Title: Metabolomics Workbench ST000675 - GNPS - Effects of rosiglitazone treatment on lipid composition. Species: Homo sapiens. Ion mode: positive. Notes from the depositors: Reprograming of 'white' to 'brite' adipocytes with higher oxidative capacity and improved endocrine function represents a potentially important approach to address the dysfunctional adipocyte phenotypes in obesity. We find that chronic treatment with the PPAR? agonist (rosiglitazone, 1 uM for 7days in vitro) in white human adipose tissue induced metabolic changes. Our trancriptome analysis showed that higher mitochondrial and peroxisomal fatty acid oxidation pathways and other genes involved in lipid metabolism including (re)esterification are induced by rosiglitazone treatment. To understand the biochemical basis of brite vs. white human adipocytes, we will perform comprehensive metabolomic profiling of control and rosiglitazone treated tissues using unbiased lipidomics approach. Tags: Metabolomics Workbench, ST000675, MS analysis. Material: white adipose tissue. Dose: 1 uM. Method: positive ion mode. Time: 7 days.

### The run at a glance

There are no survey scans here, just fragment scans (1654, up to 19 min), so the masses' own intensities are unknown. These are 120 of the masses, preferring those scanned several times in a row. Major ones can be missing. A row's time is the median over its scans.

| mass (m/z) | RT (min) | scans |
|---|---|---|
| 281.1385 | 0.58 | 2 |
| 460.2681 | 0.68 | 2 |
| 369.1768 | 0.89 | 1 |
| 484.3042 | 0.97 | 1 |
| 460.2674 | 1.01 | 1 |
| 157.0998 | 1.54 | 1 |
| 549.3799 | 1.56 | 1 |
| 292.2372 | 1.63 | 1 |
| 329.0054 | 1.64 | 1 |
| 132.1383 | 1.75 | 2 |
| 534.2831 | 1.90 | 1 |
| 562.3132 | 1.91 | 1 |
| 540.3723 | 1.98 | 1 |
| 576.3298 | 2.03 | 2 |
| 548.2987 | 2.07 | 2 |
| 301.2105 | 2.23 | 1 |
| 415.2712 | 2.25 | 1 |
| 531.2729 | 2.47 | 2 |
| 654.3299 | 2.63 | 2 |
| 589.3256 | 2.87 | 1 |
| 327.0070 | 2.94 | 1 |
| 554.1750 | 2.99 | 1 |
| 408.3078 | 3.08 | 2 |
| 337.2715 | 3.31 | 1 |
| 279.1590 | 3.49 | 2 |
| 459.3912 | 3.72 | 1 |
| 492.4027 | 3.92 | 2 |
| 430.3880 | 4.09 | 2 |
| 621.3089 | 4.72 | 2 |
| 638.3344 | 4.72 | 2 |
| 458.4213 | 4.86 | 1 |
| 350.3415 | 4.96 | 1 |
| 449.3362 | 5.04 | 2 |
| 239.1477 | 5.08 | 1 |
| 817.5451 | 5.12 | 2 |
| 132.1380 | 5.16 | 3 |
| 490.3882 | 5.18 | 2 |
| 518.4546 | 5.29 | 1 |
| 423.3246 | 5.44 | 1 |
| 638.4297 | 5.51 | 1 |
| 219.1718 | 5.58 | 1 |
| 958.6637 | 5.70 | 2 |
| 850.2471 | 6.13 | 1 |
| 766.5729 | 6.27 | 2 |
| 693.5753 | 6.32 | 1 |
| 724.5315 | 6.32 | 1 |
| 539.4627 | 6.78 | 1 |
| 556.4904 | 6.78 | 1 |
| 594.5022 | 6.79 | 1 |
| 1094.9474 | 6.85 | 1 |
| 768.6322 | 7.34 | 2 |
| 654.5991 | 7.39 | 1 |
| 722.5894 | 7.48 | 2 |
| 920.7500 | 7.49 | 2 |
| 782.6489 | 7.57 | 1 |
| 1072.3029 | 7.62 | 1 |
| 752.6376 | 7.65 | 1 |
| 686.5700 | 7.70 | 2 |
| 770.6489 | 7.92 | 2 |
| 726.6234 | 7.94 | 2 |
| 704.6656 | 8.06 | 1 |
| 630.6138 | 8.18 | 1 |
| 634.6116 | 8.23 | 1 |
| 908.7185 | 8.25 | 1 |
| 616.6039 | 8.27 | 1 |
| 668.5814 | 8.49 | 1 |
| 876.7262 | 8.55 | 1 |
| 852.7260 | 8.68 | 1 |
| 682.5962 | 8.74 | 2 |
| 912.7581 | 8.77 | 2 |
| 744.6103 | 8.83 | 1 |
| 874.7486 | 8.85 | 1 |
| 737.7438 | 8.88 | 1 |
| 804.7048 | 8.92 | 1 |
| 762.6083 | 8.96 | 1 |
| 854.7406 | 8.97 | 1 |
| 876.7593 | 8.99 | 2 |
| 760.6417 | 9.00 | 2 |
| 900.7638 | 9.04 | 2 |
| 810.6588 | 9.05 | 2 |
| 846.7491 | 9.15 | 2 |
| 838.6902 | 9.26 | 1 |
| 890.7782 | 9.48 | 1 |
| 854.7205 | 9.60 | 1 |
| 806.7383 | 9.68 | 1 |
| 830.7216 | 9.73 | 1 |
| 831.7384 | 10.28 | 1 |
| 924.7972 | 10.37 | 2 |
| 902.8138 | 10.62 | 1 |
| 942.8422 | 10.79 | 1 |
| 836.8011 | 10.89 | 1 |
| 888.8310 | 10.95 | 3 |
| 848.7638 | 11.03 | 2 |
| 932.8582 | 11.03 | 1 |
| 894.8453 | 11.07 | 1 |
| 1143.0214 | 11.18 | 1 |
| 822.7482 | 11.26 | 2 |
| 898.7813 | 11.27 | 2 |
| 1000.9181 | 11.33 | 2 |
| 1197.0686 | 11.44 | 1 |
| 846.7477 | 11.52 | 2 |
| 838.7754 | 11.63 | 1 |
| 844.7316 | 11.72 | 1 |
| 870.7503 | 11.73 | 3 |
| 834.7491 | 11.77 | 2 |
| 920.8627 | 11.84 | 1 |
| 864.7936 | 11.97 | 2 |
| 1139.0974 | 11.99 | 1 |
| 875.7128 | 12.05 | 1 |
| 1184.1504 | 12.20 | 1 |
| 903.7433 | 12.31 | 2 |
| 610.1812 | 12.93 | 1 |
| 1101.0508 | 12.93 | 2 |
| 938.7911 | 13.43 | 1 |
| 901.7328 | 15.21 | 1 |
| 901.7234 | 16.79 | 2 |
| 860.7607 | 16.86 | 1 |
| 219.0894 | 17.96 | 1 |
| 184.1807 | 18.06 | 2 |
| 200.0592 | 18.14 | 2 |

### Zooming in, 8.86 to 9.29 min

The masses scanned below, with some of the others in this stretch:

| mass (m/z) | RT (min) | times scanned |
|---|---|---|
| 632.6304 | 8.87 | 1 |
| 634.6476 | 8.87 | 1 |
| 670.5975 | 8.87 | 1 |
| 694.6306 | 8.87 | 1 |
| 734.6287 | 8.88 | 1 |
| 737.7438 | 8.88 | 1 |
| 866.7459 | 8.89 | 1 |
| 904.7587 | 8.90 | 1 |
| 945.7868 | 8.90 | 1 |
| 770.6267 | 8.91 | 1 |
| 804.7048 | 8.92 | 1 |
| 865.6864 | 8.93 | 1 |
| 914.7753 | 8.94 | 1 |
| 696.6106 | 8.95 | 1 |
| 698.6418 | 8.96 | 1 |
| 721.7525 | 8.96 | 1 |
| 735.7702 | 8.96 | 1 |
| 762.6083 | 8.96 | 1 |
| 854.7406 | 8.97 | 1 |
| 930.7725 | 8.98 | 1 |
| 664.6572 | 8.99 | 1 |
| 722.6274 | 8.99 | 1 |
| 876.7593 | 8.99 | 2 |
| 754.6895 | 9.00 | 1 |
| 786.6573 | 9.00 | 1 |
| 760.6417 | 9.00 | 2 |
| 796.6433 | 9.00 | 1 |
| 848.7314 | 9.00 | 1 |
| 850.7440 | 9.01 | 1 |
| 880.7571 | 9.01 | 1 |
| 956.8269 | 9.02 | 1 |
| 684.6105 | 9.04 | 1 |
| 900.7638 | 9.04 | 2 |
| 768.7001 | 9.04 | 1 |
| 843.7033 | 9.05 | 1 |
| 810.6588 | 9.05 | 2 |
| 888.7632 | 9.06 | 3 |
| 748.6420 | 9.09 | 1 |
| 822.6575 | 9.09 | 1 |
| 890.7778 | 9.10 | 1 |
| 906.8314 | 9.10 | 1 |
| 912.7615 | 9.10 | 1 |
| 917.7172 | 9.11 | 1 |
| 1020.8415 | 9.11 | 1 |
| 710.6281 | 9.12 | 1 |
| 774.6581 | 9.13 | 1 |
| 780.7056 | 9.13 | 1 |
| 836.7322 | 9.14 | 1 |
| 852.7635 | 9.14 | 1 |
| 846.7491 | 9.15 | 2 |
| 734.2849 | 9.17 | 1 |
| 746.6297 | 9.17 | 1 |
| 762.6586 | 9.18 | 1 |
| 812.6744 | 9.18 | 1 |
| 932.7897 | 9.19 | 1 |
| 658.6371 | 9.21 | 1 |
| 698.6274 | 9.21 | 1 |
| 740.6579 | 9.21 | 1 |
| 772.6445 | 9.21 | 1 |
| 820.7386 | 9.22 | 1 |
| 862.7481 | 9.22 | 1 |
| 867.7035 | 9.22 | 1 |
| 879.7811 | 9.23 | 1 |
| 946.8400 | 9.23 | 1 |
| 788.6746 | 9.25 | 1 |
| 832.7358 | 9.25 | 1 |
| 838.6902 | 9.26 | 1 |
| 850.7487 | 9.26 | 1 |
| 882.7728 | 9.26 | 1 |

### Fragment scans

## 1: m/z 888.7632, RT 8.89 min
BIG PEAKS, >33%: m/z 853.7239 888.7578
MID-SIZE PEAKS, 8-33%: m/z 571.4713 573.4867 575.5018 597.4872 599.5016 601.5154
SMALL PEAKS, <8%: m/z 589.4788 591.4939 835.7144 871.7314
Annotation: Likely formula C55H98O7 ([M+NH4]+, ion C55H102NO7+). Estimated probability 0.99.
Peaks: 571.4713 = C37H63O4+; 573.4867 = C37H65O4+; 575.5018 = C37H67O4+; 599.5016 = C39H67O4+; 835.7144 = C55H95O5+ (2 H2O + NH3 lost); 853.7239 = C55H97O6+ (H2O + NH3 lost); 888.7578 = precursor

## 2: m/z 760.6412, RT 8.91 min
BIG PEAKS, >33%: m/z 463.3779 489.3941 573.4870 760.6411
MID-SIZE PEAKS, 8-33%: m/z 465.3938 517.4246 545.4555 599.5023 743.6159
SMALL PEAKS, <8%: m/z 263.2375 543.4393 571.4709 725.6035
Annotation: Lipid: TG 44:4 (C47H82O6, [M+NH4]+).
Peaks: 263.2375 = C18H31O+; 463.3779 = C29H51O4+; 465.3938 = C29H53O4+; 489.3941 = C31H53O4+; 517.4246 = C33H57O4+; 543.4393 = C35H59O4+; 545.4555 = C35H61O4+; 571.4709 = C37H63O4+; 573.4870 = C37H65O4+; 599.5023 = C39H67O4+; 743.6159 = C47H83O6+ (NH3 lost); 760.6411 = precursor

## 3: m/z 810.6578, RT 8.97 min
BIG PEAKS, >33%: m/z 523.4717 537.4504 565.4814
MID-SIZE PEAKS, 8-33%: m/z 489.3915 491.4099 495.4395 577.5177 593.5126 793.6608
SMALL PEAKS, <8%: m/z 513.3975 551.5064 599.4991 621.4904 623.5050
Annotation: Ion formula C51H88NO6+; adduct and structure open. Estimated probability 0.97.
Peaks: 489.3915 = C31H53O4+; 491.4099 = C31H55O4+; 495.4395 = C31H59O4+; 513.3975 = C33H53O4+; 523.4717 = C33H63O4+; 537.4504 = C33H61O5+; 551.5064 = C35H67O4+; 565.4814 = C35H65O5+; 577.5177 = C37H69O4+; 593.5126 = C37H69O5+; 621.4904 = C41H65O4+; 623.5050 = C41H67O4+

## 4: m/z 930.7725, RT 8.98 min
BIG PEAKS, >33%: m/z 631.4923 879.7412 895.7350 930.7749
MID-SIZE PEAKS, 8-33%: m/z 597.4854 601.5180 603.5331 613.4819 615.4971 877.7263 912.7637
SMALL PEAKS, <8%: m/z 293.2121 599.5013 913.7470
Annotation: Ion formula C57H104NO8+; adduct and structure open. Estimated probability 0.99.
Peaks: 293.2121 = C18H29O3+; 597.4854 = C39H65O4+; 599.5013 = C39H67O4+; 601.5180 = C39H69O4+; 603.5331 = C39H71O4+; 613.4819 = C39H65O5+; 615.4971 = C39H67O5+; 631.4923 = C39H67O6+; 877.7263 = C57H97O6+ (2 H2O + NH3 lost); 895.7350 = C57H99O7+ (H2O + NH3 lost); 912.7637 = C57H102NO7+ (H2O lost); 913.7470 = C57H101O8+ (NH3 lost); 930.7749 = precursor

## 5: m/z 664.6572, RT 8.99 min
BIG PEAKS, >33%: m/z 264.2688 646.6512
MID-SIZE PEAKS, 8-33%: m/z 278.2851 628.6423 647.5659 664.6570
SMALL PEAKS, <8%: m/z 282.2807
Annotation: Lipid: Cer 43:1;O2 (C43H85NO3, [M+H]+).
Peaks: 264.2688 = C18H34N+; 278.2851 = C19H36N+; 282.2807 = C18H36NO+; 628.6423 = C43H82NO+ (2 H2O lost); 646.6512 = C43H84NO2+ (H2O lost); 664.6570 = precursor

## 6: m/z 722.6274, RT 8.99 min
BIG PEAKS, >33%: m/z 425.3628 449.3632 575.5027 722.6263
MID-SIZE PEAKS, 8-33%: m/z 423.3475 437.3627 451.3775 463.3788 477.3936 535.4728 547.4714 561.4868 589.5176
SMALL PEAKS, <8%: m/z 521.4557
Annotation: [M+NH4]+ of TG 41:2, C44H80O6 (rule-based lipid annotation).
Peaks: 423.3475 = C26H47O4+; 425.3628 = C26H49O4+; 437.3627 = C27H49O4+; 449.3632 = C28H49O4+; 451.3775 = C28H51O4+; 463.3788 = C29H51O4+; 477.3936 = C30H53O4+; 521.4557 = C33H61O4+; 535.4728 = C34H63O4+; 547.4714 = C35H63O4+; 561.4868 = C36H65O4+; 575.5027 = C37H67O4+; 589.5176 = C38H69O4+; 722.6263 = precursor

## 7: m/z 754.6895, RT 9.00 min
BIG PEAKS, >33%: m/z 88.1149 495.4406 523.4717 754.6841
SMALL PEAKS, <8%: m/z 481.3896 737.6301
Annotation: Level 3: TG 43:0 | C46H88O6 | [M+NH4]+.
Peaks: 495.4406 = C31H59O4+; 523.4717 = C33H63O4+

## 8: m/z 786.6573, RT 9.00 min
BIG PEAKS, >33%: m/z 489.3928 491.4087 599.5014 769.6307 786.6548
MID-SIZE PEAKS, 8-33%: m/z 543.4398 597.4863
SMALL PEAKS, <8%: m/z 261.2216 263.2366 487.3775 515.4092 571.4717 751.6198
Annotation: [M+NH4]+ of TG 46:5, C49H84O6 (rule-based lipid annotation).
Peaks: 261.2216 = C18H29O+; 263.2366 = C18H31O+; 487.3775 = C31H51O4+; 489.3928 = C31H53O4+; 491.4087 = C31H55O4+; 515.4092 = C33H55O4+; 543.4398 = C35H59O4+; 571.4717 = C37H63O4+; 597.4863 = C39H65O4+; 599.5014 = C39H67O4+; 751.6198 = C49H83O5+ (H2O + NH3 lost); 769.6307 = C49H85O6+ (NH3 lost); 786.6548 = precursor

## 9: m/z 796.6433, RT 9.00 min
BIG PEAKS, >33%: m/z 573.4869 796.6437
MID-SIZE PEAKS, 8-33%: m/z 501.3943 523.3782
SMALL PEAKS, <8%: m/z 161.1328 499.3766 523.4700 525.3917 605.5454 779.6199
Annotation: Ion formula probably C50H86NO6+.
Peaks: 161.1328 = C12H17+; 499.3766 = C32H51O4+; 501.3943 = C32H53O4+; 523.3782 = C34H51O4+; 523.4700 = C33H63O4+; 525.3917 = C34H53O4+; 573.4869 = C37H65O4+; 779.6199 = C50H83O6+ (NH3 lost); 796.6437 = precursor

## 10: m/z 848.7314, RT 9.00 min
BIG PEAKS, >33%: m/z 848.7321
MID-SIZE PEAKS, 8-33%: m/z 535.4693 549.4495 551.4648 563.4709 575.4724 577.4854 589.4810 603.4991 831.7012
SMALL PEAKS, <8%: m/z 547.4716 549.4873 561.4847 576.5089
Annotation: Likely formula C52H94O7 ([M+NH4]+, ion C52H98NO7+). Estimated probability 0.77.
Peaks: 535.4693 = C34H63O4+; 547.4716 = C35H63O4+; 549.4495 = C34H61O5+; 549.4873 = C35H65O4+; 551.4648 = C34H63O5+; 561.4847 = C36H65O4+; 563.4709 = C35H63O5+; 575.4724 = C36H63O5+; 577.4854 = C36H65O5+; 589.4810 = C37H65O5+; 603.4991 = C38H67O5+; 848.7321 = precursor

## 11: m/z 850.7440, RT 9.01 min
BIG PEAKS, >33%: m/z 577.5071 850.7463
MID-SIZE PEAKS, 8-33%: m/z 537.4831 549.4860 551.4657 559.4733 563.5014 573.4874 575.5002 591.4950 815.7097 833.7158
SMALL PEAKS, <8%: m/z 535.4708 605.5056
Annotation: Likely formula C52H96O7 ([M+NH4]+, ion C52H100NO7+). Estimated probability 0.74.
Peaks: 535.4708 = C34H63O4+; 549.4860 = C35H65O4+; 551.4657 = C34H63O5+; 563.5014 = C36H67O4+; 575.5002 = C37H67O4+; 577.5071 = C33H69O7+; 591.4950 = C37H67O5+; 815.7097 = C52H95O6+ (H2O + NH3 lost); 850.7463 = precursor

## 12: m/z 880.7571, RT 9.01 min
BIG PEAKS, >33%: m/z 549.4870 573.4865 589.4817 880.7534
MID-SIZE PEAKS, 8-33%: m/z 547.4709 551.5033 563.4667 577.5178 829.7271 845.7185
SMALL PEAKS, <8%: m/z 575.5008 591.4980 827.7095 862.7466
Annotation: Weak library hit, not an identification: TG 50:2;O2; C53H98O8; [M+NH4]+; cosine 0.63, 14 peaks.

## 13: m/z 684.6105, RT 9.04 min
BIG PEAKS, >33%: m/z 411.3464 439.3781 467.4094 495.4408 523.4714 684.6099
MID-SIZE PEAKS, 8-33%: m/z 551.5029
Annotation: Lipid: TG 38:0 (C41H78O6, [M+NH4]+).
Peaks: 411.3464 = C25H47O4+; 439.3781 = C27H51O4+; 467.4094 = C29H55O4+; 495.4408 = C31H59O4+; 523.4714 = C33H63O4+; 551.5029 = C35H67O4+; 684.6099 = precursor

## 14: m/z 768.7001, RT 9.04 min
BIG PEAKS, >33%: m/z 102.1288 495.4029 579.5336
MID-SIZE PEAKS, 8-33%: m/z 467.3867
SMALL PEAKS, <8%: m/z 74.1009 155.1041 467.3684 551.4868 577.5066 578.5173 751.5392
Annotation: Ion formula C47H94NO6+; adduct and structure open. Estimated probability 0.99.
Peaks: 579.5336 = C37H71O4+

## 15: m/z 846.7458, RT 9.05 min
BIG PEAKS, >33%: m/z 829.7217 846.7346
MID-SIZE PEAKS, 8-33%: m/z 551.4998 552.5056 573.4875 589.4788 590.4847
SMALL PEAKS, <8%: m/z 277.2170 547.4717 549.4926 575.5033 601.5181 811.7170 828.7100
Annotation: Ion formula C53H100NO6+; adduct and structure open.

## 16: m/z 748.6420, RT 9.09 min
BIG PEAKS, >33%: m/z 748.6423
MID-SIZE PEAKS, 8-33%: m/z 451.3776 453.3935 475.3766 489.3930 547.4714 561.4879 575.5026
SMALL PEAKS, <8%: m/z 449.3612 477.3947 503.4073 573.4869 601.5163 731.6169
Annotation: [M+NH4]+ of TG 43:3, C46H82O6 (rule-based lipid annotation). Only the total of carbons and double bonds is known.
Peaks: 449.3612 = C28H49O4+; 451.3776 = C28H51O4+; 453.3935 = C28H53O4+; 475.3766 = C30H51O4+; 477.3947 = C30H53O4+; 489.3930 = C31H53O4+; 503.4073 = C32H55O4+; 547.4714 = C35H63O4+; 561.4879 = C36H65O4+; 573.4869 = C37H65O4+; 575.5026 = C37H67O4+; 601.5163 = C39H69O4+; 731.6169 = C46H83O6+ (NH3 lost); 748.6423 = precursor

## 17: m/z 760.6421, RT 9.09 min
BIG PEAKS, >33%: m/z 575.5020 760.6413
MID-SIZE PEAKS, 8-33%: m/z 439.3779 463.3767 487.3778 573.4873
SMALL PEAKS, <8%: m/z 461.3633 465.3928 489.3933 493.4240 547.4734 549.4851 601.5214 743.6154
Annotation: [M+NH4]+ of TG 44:4, C47H82O6 (rule-based lipid annotation). Only the total of carbons and double bonds is known.
Peaks: 439.3779 = C27H51O4+; 461.3633 = C29H49O4+; 463.3767 = C29H51O4+; 465.3928 = C29H53O4+; 487.3778 = C31H51O4+; 489.3933 = C31H53O4+; 493.4240 = C31H57O4+; 547.4734 = C35H63O4+; 549.4851 = C35H65O4+; 573.4873 = C37H65O4+; 575.5020 = C37H67O4+; 601.5214 = C39H69O4+; 743.6154 = C47H83O6+ (NH3 lost); 760.6413 = precursor

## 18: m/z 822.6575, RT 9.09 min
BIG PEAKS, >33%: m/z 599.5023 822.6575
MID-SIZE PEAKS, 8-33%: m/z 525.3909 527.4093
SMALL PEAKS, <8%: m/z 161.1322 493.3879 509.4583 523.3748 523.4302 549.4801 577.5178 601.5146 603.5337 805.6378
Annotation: Likely formula C52H84O6 ([M+NH4]+, ion C52H88NO6+). Estimated probability 0.84. Likely class: Glycerolipids.
Peaks: 161.1322 = C12H17+; 493.3879 = C30H53O5+; 509.4583 = C32H61O4+; 525.3909 = C34H53O4+; 527.4093 = C34H55O4+; 577.5178 = C37H69O4+; 599.5023 = C39H67O4+; 603.5337 = C39H71O4+; 805.6378 = C52H85O6+ (NH3 lost); 822.6575 = precursor

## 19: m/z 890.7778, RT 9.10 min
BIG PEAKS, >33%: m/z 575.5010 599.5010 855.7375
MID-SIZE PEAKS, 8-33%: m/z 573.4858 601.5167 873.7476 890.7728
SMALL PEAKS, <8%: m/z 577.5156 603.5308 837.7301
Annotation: Ion formula C55H104NO7+; adduct and structure open.

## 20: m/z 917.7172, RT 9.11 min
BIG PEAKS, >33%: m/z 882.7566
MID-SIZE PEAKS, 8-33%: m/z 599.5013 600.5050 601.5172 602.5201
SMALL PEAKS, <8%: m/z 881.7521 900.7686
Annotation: Ion formula C57H98NaO7+; adduct and structure open. Another ion of the same compound would help confirm this. Some main peaks are unassigned, so the spectrum may be mixed.

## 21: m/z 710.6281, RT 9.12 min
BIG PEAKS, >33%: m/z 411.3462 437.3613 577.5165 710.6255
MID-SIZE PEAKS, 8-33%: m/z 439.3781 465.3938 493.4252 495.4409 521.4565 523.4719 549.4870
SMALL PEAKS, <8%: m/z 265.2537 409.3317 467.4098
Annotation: triacylglycerol; TG 40:1; C43H80O6; [M+NH4]+.
Peaks: 265.2537 = C18H33O+; 409.3317 = C25H45O4+; 411.3462 = C25H47O4+; 437.3613 = C27H49O4+; 439.3781 = C27H51O4+; 465.3938 = C29H53O4+; 467.4098 = C29H55O4+; 493.4252 = C31H57O4+; 495.4409 = C31H59O4+; 521.4565 = C33H61O4+; 523.4719 = C33H63O4+; 549.4870 = C35H65O4+; 577.5165 = C37H69O4+; 710.6255 = precursor

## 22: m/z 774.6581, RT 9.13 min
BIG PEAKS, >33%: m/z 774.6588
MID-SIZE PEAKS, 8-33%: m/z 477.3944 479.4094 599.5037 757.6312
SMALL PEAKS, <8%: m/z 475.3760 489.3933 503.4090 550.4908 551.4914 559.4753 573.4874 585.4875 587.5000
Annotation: [M+NH4]+ of TG 45:4, C48H84O6 (rule-based lipid annotation).
Peaks: 475.3760 = C30H51O4+; 477.3944 = C30H53O4+; 479.4094 = C30H55O4+; 489.3933 = C31H53O4+; 503.4090 = C32H55O4+; 559.4753 = C36H63O4+; 573.4874 = C37H65O4+; 585.4875 = C38H65O4+; 599.5037 = C39H67O4+; 757.6312 = C48H85O6+ (NH3 lost); 774.6588 = precursor

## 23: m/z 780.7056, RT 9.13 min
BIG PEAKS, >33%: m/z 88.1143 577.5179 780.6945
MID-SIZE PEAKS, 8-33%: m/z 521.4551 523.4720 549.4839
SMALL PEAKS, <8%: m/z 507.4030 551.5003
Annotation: Ion formula C48H94NO6+; adduct and structure open. Estimated probability 0.97. Likely class: Glycerolipids.
Peaks: 521.4551 = C33H61O4+; 523.4720 = C33H63O4+; 551.5003 = C35H67O4+; 577.5179 = C37H69O4+

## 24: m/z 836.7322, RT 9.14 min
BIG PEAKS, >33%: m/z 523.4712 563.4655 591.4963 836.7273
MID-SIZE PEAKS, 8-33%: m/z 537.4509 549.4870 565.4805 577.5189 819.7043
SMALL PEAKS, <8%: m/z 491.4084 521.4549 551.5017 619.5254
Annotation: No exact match. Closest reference: TG 47:1 ([M+NH4]+ 808.7389), shifted by +27.9949 (+CO). (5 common, 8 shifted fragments) Ion C51H98NO7+, neutral C51H94O7. Treat the relationship as a lead only.
Peaks: 521.4549 = C33H61O4+; 523.4712 = C33H63O4+; 537.4509 = C33H61O5+; 549.4870 = C35H65O4+; 551.5017 = C35H67O4+; 563.4655 = C35H63O5+; 565.4805 = C35H65O5+; 577.5189 = C37H69O4+; 591.4963 = C37H67O5+; 836.7273 = precursor

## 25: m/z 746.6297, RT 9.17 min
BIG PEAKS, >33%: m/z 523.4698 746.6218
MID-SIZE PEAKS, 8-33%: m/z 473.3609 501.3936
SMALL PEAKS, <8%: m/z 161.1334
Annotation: Candidate ion formulas, none certain: C46H84NO6+ 0.22. Small ions: 161.1334 C12H17+.

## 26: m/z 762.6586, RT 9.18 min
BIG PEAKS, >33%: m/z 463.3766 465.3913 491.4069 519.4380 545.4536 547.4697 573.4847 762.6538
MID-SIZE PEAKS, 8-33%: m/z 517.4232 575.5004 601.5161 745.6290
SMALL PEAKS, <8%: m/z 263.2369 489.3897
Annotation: triacylglycerol; TG 44:3; C47H84O6; [M+NH4]+.
Peaks: 263.2369 = C18H31O+; 463.3766 = C29H51O4+; 465.3913 = C29H53O4+; 491.4069 = C31H55O4+; 517.4232 = C33H57O4+; 519.4380 = C33H59O4+; 545.4536 = C35H61O4+; 547.4697 = C35H63O4+; 573.4847 = C37H65O4+; 575.5004 = C37H67O4+; 601.5161 = C39H69O4+; 762.6538 = precursor

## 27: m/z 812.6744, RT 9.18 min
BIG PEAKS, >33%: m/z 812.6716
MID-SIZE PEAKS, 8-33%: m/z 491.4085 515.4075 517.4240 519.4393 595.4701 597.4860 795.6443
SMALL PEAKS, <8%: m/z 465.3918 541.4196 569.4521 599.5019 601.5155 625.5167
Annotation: Ion formula C51H90NO6+; adduct and structure open. Estimated probability 0.96. Likely class: Glycerolipids.
Peaks: 465.3918 = C29H53O4+; 491.4085 = C31H55O4+; 515.4075 = C33H55O4+; 517.4240 = C33H57O4+; 519.4393 = C33H59O4+; 595.4701 = C39H63O4+; 597.4860 = C39H65O4+; 599.5019 = C39H67O4+; 625.5167 = C41H69O4+; 812.6716 = precursor

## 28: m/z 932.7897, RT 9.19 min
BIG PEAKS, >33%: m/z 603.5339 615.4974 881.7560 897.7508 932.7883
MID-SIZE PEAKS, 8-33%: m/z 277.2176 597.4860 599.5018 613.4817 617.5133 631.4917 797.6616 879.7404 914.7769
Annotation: Ion formula C57H106NO8+; adduct and structure open. Estimated probability 0.99.
Peaks: 277.2176 = C18H29O2+; 599.5018 = C39H67O4+; 603.5339 = C39H71O4+; 615.4974 = C39H67O5+; 617.5133 = C39H69O5+; 631.4917 = C39H67O6+; 879.7404 = C57H99O6+ (2 H2O + NH3 lost); 897.7508 = C57H101O7+ (H2O + NH3 lost); 914.7769 = C57H104NO7+ (H2O lost); 932.7883 = precursor

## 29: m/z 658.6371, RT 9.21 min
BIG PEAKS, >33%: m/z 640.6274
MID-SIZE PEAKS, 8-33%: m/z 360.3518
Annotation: Likely inorganic or metal-containing ion. A better scan would help confirm this. Estimated probability 0.73.

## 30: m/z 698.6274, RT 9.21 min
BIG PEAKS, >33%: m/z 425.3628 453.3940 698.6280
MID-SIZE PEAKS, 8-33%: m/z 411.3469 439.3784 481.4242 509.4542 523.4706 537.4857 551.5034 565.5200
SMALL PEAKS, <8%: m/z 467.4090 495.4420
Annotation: triacylglycerol; TG 39:0; C42H80O6; [M+NH4]+.
Peaks: 411.3469 = C25H47O4+; 425.3628 = C26H49O4+; 439.3784 = C27H51O4+; 453.3940 = C28H53O4+; 467.4090 = C29H55O4+; 481.4242 = C30H57O4+; 495.4420 = C31H59O4+; 509.4542 = C32H61O4+; 523.4706 = C33H63O4+; 537.4857 = C34H65O4+; 551.5034 = C35H67O4+; 565.5200 = C36H69O4+; 698.6280 = precursor

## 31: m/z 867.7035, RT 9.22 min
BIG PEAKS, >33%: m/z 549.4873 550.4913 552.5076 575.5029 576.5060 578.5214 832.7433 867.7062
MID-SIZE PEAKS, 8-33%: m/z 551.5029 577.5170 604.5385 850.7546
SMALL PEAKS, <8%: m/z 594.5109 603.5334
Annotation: Ion formula probably C53H96NaO7+.

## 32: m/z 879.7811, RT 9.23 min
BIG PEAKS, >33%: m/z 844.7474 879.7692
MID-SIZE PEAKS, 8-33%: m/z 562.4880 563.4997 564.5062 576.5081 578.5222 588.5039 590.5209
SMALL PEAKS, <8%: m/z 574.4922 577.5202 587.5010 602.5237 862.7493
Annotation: Ion formula probably C54H104NO7+. The selected precursor is its M+1 isotope peak. Estimated probability 0.73.

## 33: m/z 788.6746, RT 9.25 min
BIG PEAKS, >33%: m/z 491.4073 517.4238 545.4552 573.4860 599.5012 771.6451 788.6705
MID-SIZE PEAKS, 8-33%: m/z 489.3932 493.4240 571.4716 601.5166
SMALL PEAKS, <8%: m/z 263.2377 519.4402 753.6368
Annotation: The ion is best explained as C49H90NO6+.
Peaks: 263.2377 = C18H31O+; 489.3932 = C31H53O4+; 491.4073 = C31H55O4+; 493.4240 = C31H57O4+; 517.4238 = C33H57O4+; 519.4402 = C33H59O4+; 545.4552 = C35H61O4+; 571.4716 = C37H63O4+; 573.4860 = C37H65O4+; 599.5012 = C39H67O4+; 601.5166 = C39H69O4+; 753.6368 = C49H85O5+ (H2O + NH3 lost); 788.6705 = precursor

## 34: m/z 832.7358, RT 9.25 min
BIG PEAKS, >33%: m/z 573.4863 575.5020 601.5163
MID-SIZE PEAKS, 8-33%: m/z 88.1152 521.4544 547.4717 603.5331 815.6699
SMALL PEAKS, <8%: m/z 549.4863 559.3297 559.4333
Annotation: triacylglycerol; TG 49:3; C52H94O6; [M+NH4]+.
Peaks: 521.4544 = C33H61O4+; 547.4717 = C35H63O4+; 549.4863 = C35H65O4+; 573.4863 = C37H65O4+; 575.5020 = C37H67O4+; 601.5163 = C39H69O4+; 603.5331 = C39H71O4+

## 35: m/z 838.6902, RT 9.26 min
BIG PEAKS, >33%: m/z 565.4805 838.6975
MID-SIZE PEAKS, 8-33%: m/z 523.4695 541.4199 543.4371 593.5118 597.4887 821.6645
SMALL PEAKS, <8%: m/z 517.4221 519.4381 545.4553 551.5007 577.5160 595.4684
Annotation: [M+NH4]+ of TG 50:7, C53H88O6 (rule-based lipid annotation). Sum composition; the individual chains are not resolved.
Peaks: 519.4381 = C33H59O4+; 523.4695 = C33H63O4+; 545.4553 = C35H61O4+; 551.5007 = C35H67O4+; 565.4805 = C35H65O5+; 577.5160 = C37H69O4+; 593.5118 = C37H69O5+; 597.4887 = C39H65O4+; 821.6645 = C53H89O6+ (NH3 lost); 838.6975 = precursor

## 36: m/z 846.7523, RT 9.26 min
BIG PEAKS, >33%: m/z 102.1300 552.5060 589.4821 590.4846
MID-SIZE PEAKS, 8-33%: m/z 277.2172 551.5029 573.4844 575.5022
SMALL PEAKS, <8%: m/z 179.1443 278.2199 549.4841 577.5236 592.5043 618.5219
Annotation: Ion formula C53H100NO6+; adduct and structure open. Estimated probability 0.97.
Peaks: 179.1443 = C12H19O+; 277.2172 = C18H29O2+; 551.5029 = C35H67O4+; 575.5022 = C37H67O4+; 577.5236 = C37H69O4+; 589.4821 = C37H65O5+; 590.4846 = C36H64NO5+

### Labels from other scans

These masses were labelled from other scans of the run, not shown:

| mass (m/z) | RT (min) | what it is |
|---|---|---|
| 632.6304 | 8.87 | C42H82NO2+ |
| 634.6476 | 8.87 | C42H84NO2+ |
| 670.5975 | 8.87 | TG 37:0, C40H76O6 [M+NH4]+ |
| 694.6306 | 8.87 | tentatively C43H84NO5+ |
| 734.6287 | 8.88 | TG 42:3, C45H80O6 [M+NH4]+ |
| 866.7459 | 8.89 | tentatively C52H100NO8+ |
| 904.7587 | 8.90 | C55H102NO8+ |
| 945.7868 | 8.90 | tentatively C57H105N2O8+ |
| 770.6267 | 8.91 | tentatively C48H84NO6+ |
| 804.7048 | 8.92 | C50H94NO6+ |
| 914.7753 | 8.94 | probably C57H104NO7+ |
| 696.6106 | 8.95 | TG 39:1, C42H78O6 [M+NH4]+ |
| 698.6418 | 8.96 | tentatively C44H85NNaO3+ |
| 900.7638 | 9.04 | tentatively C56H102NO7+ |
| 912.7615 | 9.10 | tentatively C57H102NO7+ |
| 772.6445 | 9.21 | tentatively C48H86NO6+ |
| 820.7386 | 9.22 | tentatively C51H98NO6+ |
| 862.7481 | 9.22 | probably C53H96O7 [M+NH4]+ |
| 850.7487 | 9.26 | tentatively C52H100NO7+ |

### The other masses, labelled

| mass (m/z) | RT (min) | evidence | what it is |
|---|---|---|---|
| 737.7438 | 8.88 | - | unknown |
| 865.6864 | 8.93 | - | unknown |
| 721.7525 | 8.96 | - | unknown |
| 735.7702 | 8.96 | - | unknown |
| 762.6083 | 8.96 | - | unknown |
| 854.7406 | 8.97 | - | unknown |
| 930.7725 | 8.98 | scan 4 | C57H104NO8+ |
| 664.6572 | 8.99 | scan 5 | Cer 43:1;O2, C43H85NO3 [M+H]+ |
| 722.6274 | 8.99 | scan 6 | TG 41:2, C44H80O6 [M+NH4]+ |
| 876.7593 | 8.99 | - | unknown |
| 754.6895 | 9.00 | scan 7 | TG 43:0, C46H88O6 [M+NH4]+ |
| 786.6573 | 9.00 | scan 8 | TG 46:5, C49H84O6 [M+NH4]+ |
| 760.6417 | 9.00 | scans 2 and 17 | TG 44:4, C47H82O6 [M+NH4]+ |
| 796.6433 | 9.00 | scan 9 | tentatively C50H86NO6+ |
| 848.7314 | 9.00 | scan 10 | probably C52H94O7 [M+NH4]+ |
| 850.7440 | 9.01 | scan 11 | probably C52H96O7 [M+NH4]+ |
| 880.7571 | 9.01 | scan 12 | unknown |
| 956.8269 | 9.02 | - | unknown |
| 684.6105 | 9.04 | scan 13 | TG 38:0, C41H78O6 [M+NH4]+ |
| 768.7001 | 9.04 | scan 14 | C47H94NO6+ |
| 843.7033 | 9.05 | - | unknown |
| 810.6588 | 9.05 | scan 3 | C51H88NO6+ |
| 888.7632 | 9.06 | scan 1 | probably C55H98O7 [M+NH4]+ |
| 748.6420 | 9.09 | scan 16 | TG 43:3, C46H82O6 [M+NH4]+ |
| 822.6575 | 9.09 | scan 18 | probably C52H84O6 [M+NH4]+ |
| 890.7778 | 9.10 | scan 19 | probably C55H104NO7+ |
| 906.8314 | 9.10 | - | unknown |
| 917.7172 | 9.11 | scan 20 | probably C57H98NaO7+ (the spectrum may be mixed) |
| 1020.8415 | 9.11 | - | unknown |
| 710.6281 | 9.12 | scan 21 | TG 40:1, C43H80O6 [M+NH4]+ |
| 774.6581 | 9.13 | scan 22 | TG 45:4, C48H84O6 [M+NH4]+ |
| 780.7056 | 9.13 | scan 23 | C48H94NO6+ |
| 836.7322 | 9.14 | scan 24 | probably C51H94O7 [M+NH4]+ |
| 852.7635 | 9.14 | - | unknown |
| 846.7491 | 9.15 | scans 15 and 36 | probably C53H100NO6+ |
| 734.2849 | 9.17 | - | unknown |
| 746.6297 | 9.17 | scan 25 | unknown |
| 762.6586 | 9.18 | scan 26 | TG 44:3, C47H84O6 [M+NH4]+ |
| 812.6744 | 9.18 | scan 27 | C51H90NO6+ |
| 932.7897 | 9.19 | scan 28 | C57H106NO8+ |
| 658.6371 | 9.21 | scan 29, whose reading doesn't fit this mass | unknown |
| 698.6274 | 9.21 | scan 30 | TG 39:0, C42H80O6 [M+NH4]+ |
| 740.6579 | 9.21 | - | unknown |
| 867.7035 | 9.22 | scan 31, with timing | probably [M+Na]+ of the molecule that gives 862.7481 (C53H96O7) |
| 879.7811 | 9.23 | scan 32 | perhaps an isotope peak of C54H104NO7+ |
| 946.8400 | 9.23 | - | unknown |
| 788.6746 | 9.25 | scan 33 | C49H90NO6+ |
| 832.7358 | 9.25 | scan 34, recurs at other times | TG 49:3, C52H94O6 [M+NH4]+ (perhaps background, or a peak's tail) |
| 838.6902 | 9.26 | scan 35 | TG 50:7, C53H88O6 [M+NH4]+ |
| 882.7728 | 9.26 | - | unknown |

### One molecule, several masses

- At 9.22 min, 2 masses probably come from one molecule, C53H96O7: 862.7481 [M+NH4]+ and 867.7035 [M+Na]+.